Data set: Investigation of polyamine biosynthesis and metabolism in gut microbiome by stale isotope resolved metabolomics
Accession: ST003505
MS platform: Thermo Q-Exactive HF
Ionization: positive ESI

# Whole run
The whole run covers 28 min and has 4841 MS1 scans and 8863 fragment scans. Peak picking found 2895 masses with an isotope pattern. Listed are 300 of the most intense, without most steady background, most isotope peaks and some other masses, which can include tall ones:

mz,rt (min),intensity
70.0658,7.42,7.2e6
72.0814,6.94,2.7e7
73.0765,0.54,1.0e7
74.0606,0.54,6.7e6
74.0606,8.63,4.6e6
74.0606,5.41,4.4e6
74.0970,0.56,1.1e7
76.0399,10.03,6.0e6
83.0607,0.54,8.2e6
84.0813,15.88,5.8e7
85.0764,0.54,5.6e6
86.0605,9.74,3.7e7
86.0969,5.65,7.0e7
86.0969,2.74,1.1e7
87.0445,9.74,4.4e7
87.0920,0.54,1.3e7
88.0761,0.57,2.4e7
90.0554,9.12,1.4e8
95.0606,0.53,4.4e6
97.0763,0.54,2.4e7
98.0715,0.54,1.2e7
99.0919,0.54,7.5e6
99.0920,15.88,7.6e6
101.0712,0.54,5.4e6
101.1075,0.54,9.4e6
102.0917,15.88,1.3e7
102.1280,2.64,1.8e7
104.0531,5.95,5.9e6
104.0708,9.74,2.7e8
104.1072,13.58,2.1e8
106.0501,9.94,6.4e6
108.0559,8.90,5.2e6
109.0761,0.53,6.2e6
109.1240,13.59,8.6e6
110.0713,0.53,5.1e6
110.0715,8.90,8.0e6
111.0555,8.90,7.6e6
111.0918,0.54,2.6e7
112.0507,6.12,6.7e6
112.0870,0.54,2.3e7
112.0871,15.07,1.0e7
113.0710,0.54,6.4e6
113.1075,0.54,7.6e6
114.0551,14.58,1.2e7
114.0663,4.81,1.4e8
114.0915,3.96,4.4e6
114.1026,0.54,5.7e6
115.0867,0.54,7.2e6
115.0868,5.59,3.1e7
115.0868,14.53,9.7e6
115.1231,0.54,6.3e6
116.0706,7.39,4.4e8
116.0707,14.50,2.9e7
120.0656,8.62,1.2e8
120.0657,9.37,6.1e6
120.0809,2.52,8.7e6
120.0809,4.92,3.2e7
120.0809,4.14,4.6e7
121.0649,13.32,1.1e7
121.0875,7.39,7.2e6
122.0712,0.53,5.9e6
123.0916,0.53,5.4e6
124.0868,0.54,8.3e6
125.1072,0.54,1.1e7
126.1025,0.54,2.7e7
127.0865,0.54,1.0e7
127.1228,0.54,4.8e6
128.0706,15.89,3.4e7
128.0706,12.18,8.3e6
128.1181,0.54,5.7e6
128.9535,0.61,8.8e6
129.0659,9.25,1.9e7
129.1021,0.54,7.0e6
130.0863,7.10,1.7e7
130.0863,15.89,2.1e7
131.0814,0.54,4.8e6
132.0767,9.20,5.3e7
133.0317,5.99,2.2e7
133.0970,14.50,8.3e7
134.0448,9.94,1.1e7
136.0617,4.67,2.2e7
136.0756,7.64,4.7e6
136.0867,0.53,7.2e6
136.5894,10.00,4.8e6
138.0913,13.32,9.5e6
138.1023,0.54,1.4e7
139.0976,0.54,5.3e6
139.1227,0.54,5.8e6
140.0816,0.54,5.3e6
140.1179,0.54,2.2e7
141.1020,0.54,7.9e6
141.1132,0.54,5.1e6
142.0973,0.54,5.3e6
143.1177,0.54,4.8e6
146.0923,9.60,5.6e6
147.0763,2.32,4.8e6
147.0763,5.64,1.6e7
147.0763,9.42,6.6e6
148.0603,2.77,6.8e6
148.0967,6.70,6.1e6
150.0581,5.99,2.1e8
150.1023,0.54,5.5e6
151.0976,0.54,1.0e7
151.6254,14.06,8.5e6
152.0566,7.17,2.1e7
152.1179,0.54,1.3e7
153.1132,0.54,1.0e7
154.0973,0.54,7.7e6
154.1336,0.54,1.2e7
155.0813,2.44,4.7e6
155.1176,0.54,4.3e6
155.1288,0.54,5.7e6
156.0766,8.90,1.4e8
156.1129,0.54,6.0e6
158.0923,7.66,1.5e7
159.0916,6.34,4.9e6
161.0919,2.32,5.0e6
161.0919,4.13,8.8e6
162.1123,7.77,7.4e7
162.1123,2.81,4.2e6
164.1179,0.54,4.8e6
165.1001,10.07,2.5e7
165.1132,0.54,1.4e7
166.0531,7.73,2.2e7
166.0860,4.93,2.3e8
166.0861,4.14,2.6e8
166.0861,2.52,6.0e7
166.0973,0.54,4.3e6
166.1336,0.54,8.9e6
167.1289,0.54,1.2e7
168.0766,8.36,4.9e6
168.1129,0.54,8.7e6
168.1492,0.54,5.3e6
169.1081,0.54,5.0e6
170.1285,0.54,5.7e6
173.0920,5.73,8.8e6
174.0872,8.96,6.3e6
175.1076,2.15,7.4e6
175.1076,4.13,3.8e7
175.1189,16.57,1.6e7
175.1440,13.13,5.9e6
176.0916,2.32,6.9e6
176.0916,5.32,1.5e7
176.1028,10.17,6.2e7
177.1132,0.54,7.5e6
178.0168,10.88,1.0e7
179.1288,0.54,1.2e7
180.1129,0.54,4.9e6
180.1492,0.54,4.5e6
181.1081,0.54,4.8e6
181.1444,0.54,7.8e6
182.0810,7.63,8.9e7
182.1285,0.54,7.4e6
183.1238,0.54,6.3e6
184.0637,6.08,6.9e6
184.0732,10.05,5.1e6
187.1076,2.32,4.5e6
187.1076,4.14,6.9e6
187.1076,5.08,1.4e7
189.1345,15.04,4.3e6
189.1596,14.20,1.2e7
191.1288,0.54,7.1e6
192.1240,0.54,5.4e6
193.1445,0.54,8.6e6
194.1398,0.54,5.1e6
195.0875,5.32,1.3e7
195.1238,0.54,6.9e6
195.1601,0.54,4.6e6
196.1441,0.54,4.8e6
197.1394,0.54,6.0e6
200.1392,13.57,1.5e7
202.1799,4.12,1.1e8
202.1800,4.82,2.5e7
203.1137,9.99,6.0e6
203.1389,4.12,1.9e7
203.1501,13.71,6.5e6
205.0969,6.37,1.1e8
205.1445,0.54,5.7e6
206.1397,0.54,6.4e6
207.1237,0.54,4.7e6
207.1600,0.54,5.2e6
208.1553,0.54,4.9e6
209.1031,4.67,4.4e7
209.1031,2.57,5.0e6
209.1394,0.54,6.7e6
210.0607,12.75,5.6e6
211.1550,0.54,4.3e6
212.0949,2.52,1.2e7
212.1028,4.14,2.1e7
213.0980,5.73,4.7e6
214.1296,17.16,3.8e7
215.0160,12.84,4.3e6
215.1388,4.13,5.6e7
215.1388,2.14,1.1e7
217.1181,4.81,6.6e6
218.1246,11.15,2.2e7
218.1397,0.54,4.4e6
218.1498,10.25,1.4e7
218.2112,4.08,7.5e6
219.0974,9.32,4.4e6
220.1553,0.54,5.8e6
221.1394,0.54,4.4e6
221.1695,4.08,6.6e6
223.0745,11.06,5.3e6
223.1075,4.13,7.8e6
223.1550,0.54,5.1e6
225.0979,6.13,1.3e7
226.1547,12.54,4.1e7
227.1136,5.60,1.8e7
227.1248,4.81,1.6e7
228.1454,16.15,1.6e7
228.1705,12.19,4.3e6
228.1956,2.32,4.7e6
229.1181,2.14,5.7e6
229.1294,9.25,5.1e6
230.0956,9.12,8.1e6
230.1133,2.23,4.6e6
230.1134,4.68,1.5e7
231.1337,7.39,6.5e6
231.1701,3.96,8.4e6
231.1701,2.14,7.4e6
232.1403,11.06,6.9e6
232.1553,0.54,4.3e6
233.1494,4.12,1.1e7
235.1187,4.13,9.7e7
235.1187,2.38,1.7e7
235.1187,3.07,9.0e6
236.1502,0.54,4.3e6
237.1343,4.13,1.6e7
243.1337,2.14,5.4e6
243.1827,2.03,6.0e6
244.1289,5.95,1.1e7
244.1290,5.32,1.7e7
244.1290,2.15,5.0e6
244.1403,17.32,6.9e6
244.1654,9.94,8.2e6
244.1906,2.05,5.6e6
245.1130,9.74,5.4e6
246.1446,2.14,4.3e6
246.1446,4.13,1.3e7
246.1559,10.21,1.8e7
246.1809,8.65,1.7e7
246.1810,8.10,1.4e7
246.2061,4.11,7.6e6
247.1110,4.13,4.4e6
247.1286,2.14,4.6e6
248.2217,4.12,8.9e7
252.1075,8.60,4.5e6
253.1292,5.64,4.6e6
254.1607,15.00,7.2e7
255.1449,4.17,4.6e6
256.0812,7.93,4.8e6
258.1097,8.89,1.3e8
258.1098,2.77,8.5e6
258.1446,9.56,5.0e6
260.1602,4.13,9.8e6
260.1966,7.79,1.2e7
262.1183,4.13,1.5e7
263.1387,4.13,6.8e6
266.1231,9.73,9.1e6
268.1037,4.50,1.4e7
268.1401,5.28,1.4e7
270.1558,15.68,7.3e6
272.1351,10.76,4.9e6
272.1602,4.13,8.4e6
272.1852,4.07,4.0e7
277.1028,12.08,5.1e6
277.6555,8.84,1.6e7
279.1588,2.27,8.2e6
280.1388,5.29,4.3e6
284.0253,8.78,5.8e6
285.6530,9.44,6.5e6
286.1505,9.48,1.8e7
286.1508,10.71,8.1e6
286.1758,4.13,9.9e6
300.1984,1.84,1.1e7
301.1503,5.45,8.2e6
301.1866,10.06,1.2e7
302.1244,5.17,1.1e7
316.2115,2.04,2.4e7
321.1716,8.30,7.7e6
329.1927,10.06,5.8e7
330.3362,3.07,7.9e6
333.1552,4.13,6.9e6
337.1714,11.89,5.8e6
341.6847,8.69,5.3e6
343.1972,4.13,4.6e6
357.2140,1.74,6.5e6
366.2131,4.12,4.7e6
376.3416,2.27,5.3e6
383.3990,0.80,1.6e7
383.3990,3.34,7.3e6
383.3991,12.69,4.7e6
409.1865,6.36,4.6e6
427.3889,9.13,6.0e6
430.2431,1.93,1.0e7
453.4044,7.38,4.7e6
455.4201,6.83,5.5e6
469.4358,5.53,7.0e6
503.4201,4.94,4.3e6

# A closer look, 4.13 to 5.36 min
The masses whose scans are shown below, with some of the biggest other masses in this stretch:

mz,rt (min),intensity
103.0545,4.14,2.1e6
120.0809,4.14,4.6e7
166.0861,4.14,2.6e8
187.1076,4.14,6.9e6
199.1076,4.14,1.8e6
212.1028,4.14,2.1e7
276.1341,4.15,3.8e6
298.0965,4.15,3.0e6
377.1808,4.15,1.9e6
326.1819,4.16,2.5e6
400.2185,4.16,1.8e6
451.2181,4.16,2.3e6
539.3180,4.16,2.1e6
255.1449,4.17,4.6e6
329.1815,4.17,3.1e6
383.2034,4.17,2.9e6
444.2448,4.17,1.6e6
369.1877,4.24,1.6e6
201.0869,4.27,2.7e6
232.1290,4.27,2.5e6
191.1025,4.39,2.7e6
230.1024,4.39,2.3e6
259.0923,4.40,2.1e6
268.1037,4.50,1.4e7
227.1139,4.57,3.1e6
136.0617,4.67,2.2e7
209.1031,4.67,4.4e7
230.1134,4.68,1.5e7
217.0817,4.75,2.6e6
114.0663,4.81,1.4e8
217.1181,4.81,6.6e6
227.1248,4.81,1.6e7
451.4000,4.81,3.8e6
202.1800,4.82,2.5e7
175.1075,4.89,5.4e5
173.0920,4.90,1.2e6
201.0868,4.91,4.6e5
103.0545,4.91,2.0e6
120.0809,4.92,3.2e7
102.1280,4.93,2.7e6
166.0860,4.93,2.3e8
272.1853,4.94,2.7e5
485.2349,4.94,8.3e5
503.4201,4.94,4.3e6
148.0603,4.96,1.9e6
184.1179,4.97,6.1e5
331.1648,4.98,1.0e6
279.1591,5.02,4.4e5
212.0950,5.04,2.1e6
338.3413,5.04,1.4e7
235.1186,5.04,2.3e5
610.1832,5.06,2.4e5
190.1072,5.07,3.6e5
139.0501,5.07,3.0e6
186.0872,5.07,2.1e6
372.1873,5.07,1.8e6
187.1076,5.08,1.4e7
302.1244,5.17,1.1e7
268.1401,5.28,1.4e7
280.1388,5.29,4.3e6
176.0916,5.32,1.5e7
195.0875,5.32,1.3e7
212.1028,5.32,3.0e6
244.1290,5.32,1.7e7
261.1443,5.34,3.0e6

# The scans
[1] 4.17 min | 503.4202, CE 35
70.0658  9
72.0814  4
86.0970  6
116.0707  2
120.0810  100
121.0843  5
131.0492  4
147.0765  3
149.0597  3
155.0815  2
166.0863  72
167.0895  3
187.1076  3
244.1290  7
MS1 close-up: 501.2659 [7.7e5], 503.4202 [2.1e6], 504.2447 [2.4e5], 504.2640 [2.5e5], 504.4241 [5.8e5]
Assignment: Likely formula C31H51NO3 ([M+NH4]+, ion C31H55N2O3+).
Fragment ions: 166.0863: C9H12NO2+; 120.0810: C8H10N+; 86.0970: C5H12N+; 70.0658: C4H8N+

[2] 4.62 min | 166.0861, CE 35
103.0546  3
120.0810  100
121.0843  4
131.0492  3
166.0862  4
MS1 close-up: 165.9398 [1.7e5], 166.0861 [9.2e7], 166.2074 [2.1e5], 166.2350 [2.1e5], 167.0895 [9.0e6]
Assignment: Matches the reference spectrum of Phenylalanine. Formula C9H11NO2, ion [M+H]+, structure O=C(O)C(N)Cc1ccccc1.
Fragment ions: 166.0862: C9H12NO2+ precursor; 131.0492: C9H7O+ (loss of H2O + NH3); 120.0810: C8H10N+ (loss of CH2O2); 103.0546: C8H7+ (loss of CH5NO2)

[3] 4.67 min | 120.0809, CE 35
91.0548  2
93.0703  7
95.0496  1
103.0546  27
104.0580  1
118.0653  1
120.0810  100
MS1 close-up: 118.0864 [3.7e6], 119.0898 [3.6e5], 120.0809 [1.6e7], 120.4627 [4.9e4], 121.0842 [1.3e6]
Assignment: Appears at about the same time as scan 2, whose fragments include this mass, so it may be a piece formed before the scan. Without that clue: Composition C8H10N+; not identified further. Possibly formed in the source.
Fragment ions: 120.0810: C8H10N+ precursor; 103.0546: C8H7+ (loss of NH3); 93.0703: C7H9+ (loss of HCN); 91.0548: C7H7+ (loss of CH3N)

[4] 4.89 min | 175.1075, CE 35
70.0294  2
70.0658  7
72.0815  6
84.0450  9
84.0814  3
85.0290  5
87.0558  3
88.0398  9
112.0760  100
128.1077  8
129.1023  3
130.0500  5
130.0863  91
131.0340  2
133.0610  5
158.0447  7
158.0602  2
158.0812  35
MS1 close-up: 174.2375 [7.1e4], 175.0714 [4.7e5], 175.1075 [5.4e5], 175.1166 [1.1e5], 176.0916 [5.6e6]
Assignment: Composition C7H15N2O3+; not identified further. Likely class: Carboxylic acids and derivatives.
Fragment ions: 158.0812: C7H12NO3+ (loss of NH3); 133.0610: C4H9N2O3+ (loss of C3H6); 130.0863: C6H12NO2+ (loss of CH3NO); 130.0500: C5H8NO3+ (loss of C2H7N); 112.0760: C6H10NO+ (loss of CH5NO2); 88.0398: C3H6NO2+ (loss of C4H9NO); 85.0290: C4H5O2+ (loss of C3H10N2O); 84.0450: C4H6NO+ (loss of C3H9NO2); 72.0815: C4H10N+ (loss of C3H5NO3); 70.0658: C4H8N+ (loss of C3H7NO3)

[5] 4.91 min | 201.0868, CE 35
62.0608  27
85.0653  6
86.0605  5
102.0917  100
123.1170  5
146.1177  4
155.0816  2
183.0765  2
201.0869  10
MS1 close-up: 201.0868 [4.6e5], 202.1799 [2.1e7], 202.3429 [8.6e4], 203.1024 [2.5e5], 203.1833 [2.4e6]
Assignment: Composition C8H13N2O4+; not identified further. Likely class: Carboxylic acids and derivatives.
Fragment ions: 201.0869: C8H13N2O4+ precursor; 102.0917: C5H12NO+ (loss of C3HNO3); 86.0605: C4H8NO+ (loss of C4H5NO3); 85.0653: C5H9O+ (loss of C3H4N2O3); 62.0608: C2H8NO+ (loss of C6H5NO3)

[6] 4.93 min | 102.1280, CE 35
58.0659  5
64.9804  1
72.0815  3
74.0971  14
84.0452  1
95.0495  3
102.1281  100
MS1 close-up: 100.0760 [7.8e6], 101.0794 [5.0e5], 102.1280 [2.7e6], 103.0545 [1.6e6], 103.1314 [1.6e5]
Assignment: Likely formula C6H15N ([M+H]+, ion C6H16N+).
Possible structures for C6H15N [M+H]+ (probability): Triethylamine, CCN(CC)CC (0.45); none of these (0.55)
Fragment ions: 102.1281: C6H16N+ precursor; 74.0971: C4H12N+ (loss of C2H4); 72.0815: C4H10N+ (loss of C2H6); 58.0659: C3H8N+ (loss of C3H8)

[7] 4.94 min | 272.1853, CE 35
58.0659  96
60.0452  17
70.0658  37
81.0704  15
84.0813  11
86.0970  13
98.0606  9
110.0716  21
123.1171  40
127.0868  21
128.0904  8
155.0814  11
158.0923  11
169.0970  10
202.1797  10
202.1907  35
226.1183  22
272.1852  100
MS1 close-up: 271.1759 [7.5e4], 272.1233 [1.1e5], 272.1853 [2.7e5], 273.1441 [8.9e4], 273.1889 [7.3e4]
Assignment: Composition C14H26NO4+; not identified further.
Possible structures for C14H25NO4 [M+H]+ (probability): COC(=O)CCC(=O)OC1CC(C)(C)NC(C)(C)C1 (0.14); CC1(C)CC(OC(=O)CCCC(=O)O)CC(C)(C)N1 (0.09); none of these (0.77)
Fragment ions: 272.1852: C14H26NO4+ precursor; 202.1797: C11H24NO2+ (loss of C3H2O2); 123.1171: C9H15+ (loss of C5H11NO4); 98.0606: C5H8NO+ (loss of C9H18O3); 86.0970: C5H12N+ (loss of C9H14O4); 84.0813: C5H10N+ (loss of C9H16O4); 81.0704: C6H9+ (loss of C8H17NO4); 70.0658: C4H8N+; 60.0452: C2H6NO+; 58.0659: C3H8N+

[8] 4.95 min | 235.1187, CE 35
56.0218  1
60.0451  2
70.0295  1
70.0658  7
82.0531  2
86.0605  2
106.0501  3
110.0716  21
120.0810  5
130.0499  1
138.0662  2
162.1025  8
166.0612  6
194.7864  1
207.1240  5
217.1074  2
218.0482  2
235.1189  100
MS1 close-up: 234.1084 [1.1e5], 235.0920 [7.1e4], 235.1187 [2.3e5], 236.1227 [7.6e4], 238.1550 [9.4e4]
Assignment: C11H14N4O2, [M+H]+: Cyclo(his-pro) or an isomer (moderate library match). O=C1NC(Cc2cnc[nH]2)C(=O)N2CCCC12.
Fragment ions: 235.1189: C11H15N4O2+ precursor; 207.1240: C10H15N4O+ (loss of CO); 166.0612: C7H8N3O2+ (loss of C4H7N); 162.1025: C9H12N3+ (loss of C2H3NO2); 138.0662: C6H8N3O+ (loss of C5H7NO); 110.0716: C5H8N3+ (loss of C6H7NO2); 70.0658: C4H8N+ (loss of C7H7N3O2)

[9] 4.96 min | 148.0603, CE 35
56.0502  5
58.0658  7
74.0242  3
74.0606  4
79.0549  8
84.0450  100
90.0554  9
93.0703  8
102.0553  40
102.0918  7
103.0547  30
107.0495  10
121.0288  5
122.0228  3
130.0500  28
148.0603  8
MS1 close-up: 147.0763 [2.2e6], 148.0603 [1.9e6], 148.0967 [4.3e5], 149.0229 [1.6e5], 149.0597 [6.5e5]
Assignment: Composition C5H10NO4+; not identified further. Possibly formed in the source.
Fragment ions: 148.0603: C5H10NO4+ precursor; 130.0500: C5H8NO3+ (loss of H2O); 102.0553: C4H8NO2+ (loss of CH2O2); 90.0554: C3H8NO2+ (loss of C2H2O2); 84.0450: C4H6NO+ (loss of CH2O2 + H2O); 74.0606: C3H8NO+ (loss of C2H2O3); 58.0658: C3H8N+ (loss of C2H2O4); 56.0502: C3H6N+ (loss of C2H4O4)

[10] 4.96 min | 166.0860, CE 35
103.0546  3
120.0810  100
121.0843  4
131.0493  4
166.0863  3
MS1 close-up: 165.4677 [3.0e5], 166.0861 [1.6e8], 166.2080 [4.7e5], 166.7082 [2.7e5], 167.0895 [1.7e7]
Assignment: Level 2: Phenylalanine | C9H11NO2 | [M+H]+ | NC(Cc1ccccc1)C(=O)O.
Fragment ions: 166.0863: C9H12NO2+ precursor; 131.0493: C9H7O+ (loss of H2O + NH3); 120.0810: C8H10N+ (loss of CH2O2); 103.0546: C8H7+ (loss of CH5NO2)

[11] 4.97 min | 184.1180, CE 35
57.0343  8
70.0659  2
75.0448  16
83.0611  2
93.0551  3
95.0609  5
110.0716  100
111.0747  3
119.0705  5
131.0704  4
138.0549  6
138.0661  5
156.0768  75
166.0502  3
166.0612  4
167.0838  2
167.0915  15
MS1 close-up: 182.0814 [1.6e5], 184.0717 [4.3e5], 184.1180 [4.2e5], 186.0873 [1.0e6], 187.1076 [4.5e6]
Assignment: Tentative composition C6H18NO5+. This spectrum alone may not be enough to confirm it. Much of the strong signal is not assigned to this ion. The spectrum may be mixed.

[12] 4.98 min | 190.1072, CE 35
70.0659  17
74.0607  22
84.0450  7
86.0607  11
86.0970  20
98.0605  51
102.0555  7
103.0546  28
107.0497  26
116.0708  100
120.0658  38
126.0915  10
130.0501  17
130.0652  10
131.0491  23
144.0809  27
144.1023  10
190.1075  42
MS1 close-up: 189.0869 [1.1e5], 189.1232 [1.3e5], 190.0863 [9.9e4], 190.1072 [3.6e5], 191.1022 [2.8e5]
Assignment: Composition C8H16NO4+; not identified further. Likely class: Carboxylic acids and derivatives.
Fragment ions: 190.1075: C8H16NO4+ precursor; 144.1023: C7H14NO2+ (loss of CH2O2); 130.0501: C5H8NO3+ (loss of C3H8O); 126.0915: C7H12NO+ (loss of CH2O2 + H2O); 120.0658: C4H10NO3+ (loss of C4H6O); 116.0708: C5H10NO2+ (loss of C3H6O2); 107.0497: C7H7O+; 102.0555: C4H8NO2+ (loss of C4H8O2); 98.0605: C5H8NO+ (loss of C3H8O3); 86.0970: C5H12N+ (loss of C3H4O4); 86.0607: C4H8NO+ (loss of C4H8O3); 84.0450: C4H6NO+ (loss of C4H10O3); 74.0607: C3H8NO+ (loss of C5H8O3); 70.0659: C4H8N+ (loss of C4H8O4)

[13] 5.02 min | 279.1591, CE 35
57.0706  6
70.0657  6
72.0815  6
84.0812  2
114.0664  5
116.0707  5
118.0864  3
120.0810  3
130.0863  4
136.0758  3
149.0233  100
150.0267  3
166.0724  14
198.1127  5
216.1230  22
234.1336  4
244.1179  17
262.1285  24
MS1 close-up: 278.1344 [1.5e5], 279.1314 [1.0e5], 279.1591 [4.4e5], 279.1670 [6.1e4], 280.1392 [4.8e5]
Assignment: Composition C16H23O4+; not identified further.
Possible structures for C16H22O4 [M+H]+ (probability): Dibutyl phthalate, CCCCOC(=O)c1ccccc1C(=O)OCCCC (0.35); Diisobutyl phthalate, CC(C)COC(=O)c1ccccc1C(=O)OCC(C)C (0.08); MEHP, CCCCC(CC)COC(=O)c1ccccc1C(=O)O (0.04); Octyl hydrogen phthalate, CCCCCCCCOC(=O)c1ccccc1C(=O)O (0.03); none of these (0.50)
Fragment ions: 149.0233: C8H5O3+ (loss of C8H18O); 57.0706: C4H9+

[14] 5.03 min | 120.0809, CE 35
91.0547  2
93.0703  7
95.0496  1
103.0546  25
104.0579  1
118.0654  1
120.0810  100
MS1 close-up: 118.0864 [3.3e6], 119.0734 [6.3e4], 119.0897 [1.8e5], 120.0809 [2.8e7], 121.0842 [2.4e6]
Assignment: This mass peaks at the same time as that of scan 2, whose fragments include this mass, so it may be a piece broken off in the ion source. Going by this scan only: Composition C8H10N+; not identified further. Possibly formed in the source.
Fragment ions: 120.0810: C8H10N+ precursor; 103.0546: C8H7+ (loss of NH3); 93.0703: C7H9+ (loss of HCN); 91.0547: C7H7+ (loss of CH3N)

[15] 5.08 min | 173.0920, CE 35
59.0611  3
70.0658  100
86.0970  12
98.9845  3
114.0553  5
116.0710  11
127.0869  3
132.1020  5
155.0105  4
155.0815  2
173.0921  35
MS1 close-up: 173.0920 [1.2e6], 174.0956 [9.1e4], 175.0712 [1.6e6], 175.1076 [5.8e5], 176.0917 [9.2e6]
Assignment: Composition C7H13N2O3+; not identified further.
Fragment ions: 173.0921: C7H13N2O3+ precursor; 116.0710: C5H10NO2+ (loss of C2H3NO); 114.0553: C5H8NO2+ (loss of C2H5NO); 86.0970: C5H12N+ (loss of C2HNO3); 70.0658: C4H8N+ (loss of C3H5NO3)

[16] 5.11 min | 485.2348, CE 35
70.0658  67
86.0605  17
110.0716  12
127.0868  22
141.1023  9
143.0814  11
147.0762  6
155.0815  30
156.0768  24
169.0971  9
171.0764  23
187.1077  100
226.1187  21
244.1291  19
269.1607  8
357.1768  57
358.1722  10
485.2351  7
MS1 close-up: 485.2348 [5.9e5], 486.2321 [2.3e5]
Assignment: Likely formula C20H32N6O8 ([M+H]+, ion C20H33N6O8+).
Fragment ions: 485.2351: C20H33N6O8+ precursor; 358.1722: C14H24N5O6+ (loss of C6H9NO2); 357.1768: C15H25N4O6+ (loss of C5H8N2O2); 244.1291: C10H18N3O4+; 226.1187: C10H16N3O3+; 187.1077: C8H15N2O3+; 171.0764: C7H11N2O3+; 169.0971: C8H13N2O2+; 156.0768: C6H10N3O2+; 155.0815: C7H11N2O2+; 147.0762: C5H11N2O3+; 143.0814: C6H11N2O2+; 141.1023: C7H13N2O+; 127.0868: C6H11N2O+; 110.0716: C5H8N3+; 86.0605: C4H8NO+; 70.0658: C4H8N+

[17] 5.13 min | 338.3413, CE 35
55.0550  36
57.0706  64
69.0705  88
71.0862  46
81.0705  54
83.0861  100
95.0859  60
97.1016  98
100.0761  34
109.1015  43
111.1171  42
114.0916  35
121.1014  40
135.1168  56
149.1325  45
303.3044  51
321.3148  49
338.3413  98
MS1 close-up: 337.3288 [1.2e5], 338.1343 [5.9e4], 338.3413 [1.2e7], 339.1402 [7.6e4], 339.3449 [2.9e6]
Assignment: Composition C22H44NO+; not identified further. Possibly formed in the source.
Fragment ions: 338.3413: C22H44NO+ precursor; 303.3044: C22H39+ (loss of H2O + NH3); 149.1325: C11H17+; 135.1168: C10H15+; 121.1014: C9H13+; 114.0916: C6H12NO+; 111.1171: C8H15+; 109.1015: C8H13+; 100.0761: C5H10NO+; 97.1016: C7H13+; 95.0859: C7H11+; 83.0861: C6H11+; 81.0705: C6H9+; 71.0862: C5H11+; 69.0705: C5H9+; 57.0706: C4H9+; 55.0550: C4H7+

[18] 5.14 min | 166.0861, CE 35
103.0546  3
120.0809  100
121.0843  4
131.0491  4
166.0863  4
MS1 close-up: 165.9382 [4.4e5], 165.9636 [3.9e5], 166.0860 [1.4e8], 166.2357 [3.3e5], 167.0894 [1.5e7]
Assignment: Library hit: Phenylalanine; C9H11NO2; [M+H]+; NC(Cc1ccccc1)C(=O)O.
Fragment ions: 166.0863: C9H12NO2+ precursor; 131.0491: C9H7O+ (loss of H2O + NH3); 120.0809: C8H10N+ (loss of CH2O2); 103.0546: C8H7+ (loss of CH5NO2)

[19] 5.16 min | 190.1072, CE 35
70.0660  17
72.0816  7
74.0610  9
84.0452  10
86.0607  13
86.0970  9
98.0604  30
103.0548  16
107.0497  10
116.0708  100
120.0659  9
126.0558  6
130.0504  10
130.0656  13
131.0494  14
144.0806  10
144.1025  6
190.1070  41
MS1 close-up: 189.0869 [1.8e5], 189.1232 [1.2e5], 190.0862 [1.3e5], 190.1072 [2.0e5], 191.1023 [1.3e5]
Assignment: Composition C8H16NO4+; not identified further.
Fragment ions: 190.1070: C8H16NO4+ precursor; 144.1025: C7H14NO2+ (loss of CH2O2); 130.0504: C5H8NO3+ (loss of C3H8O); 126.0558: C6H8NO2+; 120.0659: C4H10NO3+ (loss of C4H6O); 116.0708: C5H10NO2+ (loss of C3H6O2); 107.0497: C7H7O+; 98.0604: C5H8NO+ (loss of C3H8O3); 86.0970: C5H12N+ (loss of C3H4O4); 86.0607: C4H8NO+ (loss of C4H8O3); 84.0452: C4H6NO+ (loss of C4H10O3); 74.0610: C3H8NO+ (loss of C5H8O3); 72.0816: C4H10N+ (loss of C4H6O4); 70.0660: C4H8N+ (loss of C4H8O4)

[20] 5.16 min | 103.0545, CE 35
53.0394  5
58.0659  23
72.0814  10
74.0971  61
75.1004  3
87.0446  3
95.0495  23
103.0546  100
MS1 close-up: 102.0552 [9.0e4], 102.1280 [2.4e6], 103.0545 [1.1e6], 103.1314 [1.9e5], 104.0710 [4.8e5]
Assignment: Tentative composition C8H7+. This spectrum alone may not be enough to confirm it.

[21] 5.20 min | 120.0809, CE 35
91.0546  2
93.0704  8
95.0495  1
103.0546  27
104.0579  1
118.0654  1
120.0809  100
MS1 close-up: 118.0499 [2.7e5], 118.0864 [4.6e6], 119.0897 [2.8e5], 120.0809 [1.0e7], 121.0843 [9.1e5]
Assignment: This mass peaks at the same time as that of scan 2, whose fragments include this mass, so it may be a piece broken off in the ion source. Going by this scan only: Composition C8H10N+; not identified further. Possibly formed in the source.
Fragment ions: 120.0809: C8H10N+ precursor; 103.0546: C8H7+ (loss of NH3); 93.0704: C7H9+ (loss of HCN); 91.0546: C7H7+ (loss of CH3N)

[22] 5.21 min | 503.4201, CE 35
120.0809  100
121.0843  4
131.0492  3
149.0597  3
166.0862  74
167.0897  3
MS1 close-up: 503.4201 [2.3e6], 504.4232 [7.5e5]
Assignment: Likely formula C31H51NO3 ([M+NH4]+, ion C31H55N2O3+).
Fragment ions: 166.0862: C9H12NO2+; 120.0809: C8H10N+

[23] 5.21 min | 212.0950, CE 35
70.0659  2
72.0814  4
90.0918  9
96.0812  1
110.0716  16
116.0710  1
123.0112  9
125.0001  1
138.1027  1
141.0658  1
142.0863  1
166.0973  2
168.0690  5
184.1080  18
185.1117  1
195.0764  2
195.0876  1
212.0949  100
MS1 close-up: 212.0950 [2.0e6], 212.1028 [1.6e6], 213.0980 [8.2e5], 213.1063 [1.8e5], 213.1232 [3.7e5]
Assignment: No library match. No formula scored well. By mass alone: 138.1027 C7H12N3+, 110.0716 C5H8N3+, 96.0812 C6H10N+, 90.0918 C4H12NO+, 72.0814 C4H10N+. Possible markers: 110.0716 (histidine immonium).

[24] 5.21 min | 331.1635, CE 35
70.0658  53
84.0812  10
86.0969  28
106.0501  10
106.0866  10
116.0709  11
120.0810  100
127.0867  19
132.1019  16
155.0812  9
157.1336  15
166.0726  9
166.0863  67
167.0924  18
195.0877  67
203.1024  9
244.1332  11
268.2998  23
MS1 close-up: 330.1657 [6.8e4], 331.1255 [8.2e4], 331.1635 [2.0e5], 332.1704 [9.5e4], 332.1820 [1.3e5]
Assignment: This mass peaks at the same time as that of scan 2, and together they fit one molecule, C9H11NO2, as [M+H]+ there and [2M+H]+ here. The ion is then C18H23N2O4+.
Fragment ions: 244.1332: C15H18NO2+ (loss of C3H5NO2); 203.1024: C8H15N2O4+ (loss of C10H8); 166.0863: C9H12NO2+ (loss of C9H11NO2); 157.1336: C8H17N2O+ (loss of C10H6O3); 155.0812: C7H11N2O2+ (loss of C11H12O2); 132.1019: C6H14NO2+ (loss of C12H9NO2); 127.0867: C6H11N2O+; 120.0810: C8H10N+; 116.0709: C5H10NO2+; 106.0866: C4H12NO2+; 106.0501: C3H8NO3+; 86.0969: C5H12N+; 84.0812: C5H10N+; 70.0658: C4H8N+

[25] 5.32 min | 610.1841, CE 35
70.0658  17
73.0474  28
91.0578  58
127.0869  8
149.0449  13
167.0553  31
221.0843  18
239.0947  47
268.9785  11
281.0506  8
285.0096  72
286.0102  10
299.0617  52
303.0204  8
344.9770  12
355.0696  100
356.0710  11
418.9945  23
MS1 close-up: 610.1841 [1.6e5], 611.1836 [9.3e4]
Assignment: Reads as siloxane background ion.

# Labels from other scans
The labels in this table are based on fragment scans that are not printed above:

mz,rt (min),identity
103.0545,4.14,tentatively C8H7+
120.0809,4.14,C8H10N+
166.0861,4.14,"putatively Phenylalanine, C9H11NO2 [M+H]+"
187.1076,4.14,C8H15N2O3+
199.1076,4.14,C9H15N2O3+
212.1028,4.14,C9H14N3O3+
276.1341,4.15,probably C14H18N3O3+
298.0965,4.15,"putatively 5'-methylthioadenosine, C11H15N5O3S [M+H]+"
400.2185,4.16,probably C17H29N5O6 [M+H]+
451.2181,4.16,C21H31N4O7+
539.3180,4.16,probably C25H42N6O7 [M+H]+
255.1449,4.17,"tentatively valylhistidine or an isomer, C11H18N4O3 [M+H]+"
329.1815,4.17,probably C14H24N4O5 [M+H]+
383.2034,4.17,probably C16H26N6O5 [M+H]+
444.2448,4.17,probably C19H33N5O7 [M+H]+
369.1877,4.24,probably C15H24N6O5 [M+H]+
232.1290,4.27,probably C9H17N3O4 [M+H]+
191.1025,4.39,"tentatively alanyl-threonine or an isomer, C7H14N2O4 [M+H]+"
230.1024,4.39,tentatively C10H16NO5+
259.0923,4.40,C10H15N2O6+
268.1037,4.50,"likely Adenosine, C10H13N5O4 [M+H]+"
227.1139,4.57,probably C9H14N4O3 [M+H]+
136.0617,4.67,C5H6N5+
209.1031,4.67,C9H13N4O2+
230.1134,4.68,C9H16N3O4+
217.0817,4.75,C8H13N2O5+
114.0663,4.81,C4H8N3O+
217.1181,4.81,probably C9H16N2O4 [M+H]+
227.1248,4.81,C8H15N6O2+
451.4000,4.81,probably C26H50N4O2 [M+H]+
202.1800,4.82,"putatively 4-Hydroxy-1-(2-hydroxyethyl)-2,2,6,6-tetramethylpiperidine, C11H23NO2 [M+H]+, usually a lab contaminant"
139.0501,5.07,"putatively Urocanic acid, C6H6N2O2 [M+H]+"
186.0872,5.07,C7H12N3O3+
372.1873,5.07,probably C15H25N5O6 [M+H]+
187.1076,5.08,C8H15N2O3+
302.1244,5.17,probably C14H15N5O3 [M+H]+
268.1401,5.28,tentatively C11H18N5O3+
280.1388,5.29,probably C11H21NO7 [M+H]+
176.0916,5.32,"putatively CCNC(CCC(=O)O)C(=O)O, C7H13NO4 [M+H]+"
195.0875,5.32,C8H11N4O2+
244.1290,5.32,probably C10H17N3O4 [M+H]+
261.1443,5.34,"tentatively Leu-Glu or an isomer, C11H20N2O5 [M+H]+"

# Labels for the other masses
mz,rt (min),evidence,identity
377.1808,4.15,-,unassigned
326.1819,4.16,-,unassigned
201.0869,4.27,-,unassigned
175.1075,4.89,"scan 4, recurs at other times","C7H15N2O3+ (perhaps background, or a peak's tail)"
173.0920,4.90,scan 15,C7H13N2O3+
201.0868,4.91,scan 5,C8H13N2O4+
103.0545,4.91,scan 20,tentatively C8H7+
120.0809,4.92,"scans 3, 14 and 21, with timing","C8H10N+, probably an in-source fragment of the molecule that gives 166.0860 (putatively Phenylalanine)"
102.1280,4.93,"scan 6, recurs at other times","probably C6H15N [M+H]+ (perhaps background, or a peak's tail)"
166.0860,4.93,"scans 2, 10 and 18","putatively Phenylalanine, C9H11NO2 [M+H]+"
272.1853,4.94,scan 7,C14H26NO4+
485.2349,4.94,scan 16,probably C20H32N6O8 [M+H]+
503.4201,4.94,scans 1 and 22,probably C31H51NO3 [M+NH4]+
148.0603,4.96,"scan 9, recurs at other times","C5H10NO4+ (perhaps background, or a peak's tail)"
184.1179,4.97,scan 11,tentatively C6H18NO5+ (the spectrum may be mixed)
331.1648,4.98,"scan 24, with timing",probably [2M+H]+ of the molecule that gives 166.0860 (putatively Phenylalanine)
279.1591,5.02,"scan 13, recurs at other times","C16H23O4+ (perhaps background, or a peak's tail)"
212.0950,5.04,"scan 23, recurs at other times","unassigned (perhaps background, or a peak's tail)"
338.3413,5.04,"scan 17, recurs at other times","C22H44NO+ (perhaps background, or a peak's tail)"
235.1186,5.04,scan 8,"tentatively Cyclo(his-pro) or an isomer, C11H14N4O2 [M+H]+"
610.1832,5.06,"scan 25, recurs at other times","probably a siloxane background ion (perhaps background, or a peak's tail)"
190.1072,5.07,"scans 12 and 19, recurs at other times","C8H16NO4+ (perhaps background, or a peak's tail)"
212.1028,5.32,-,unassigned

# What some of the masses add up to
- At 4.93 min, 3 masses probably come from one molecule, putatively Phenylalanine (C9H11NO2): 166.0860 [M+H]+, 331.1648 [2M+H]+ and 120.0809 fragment.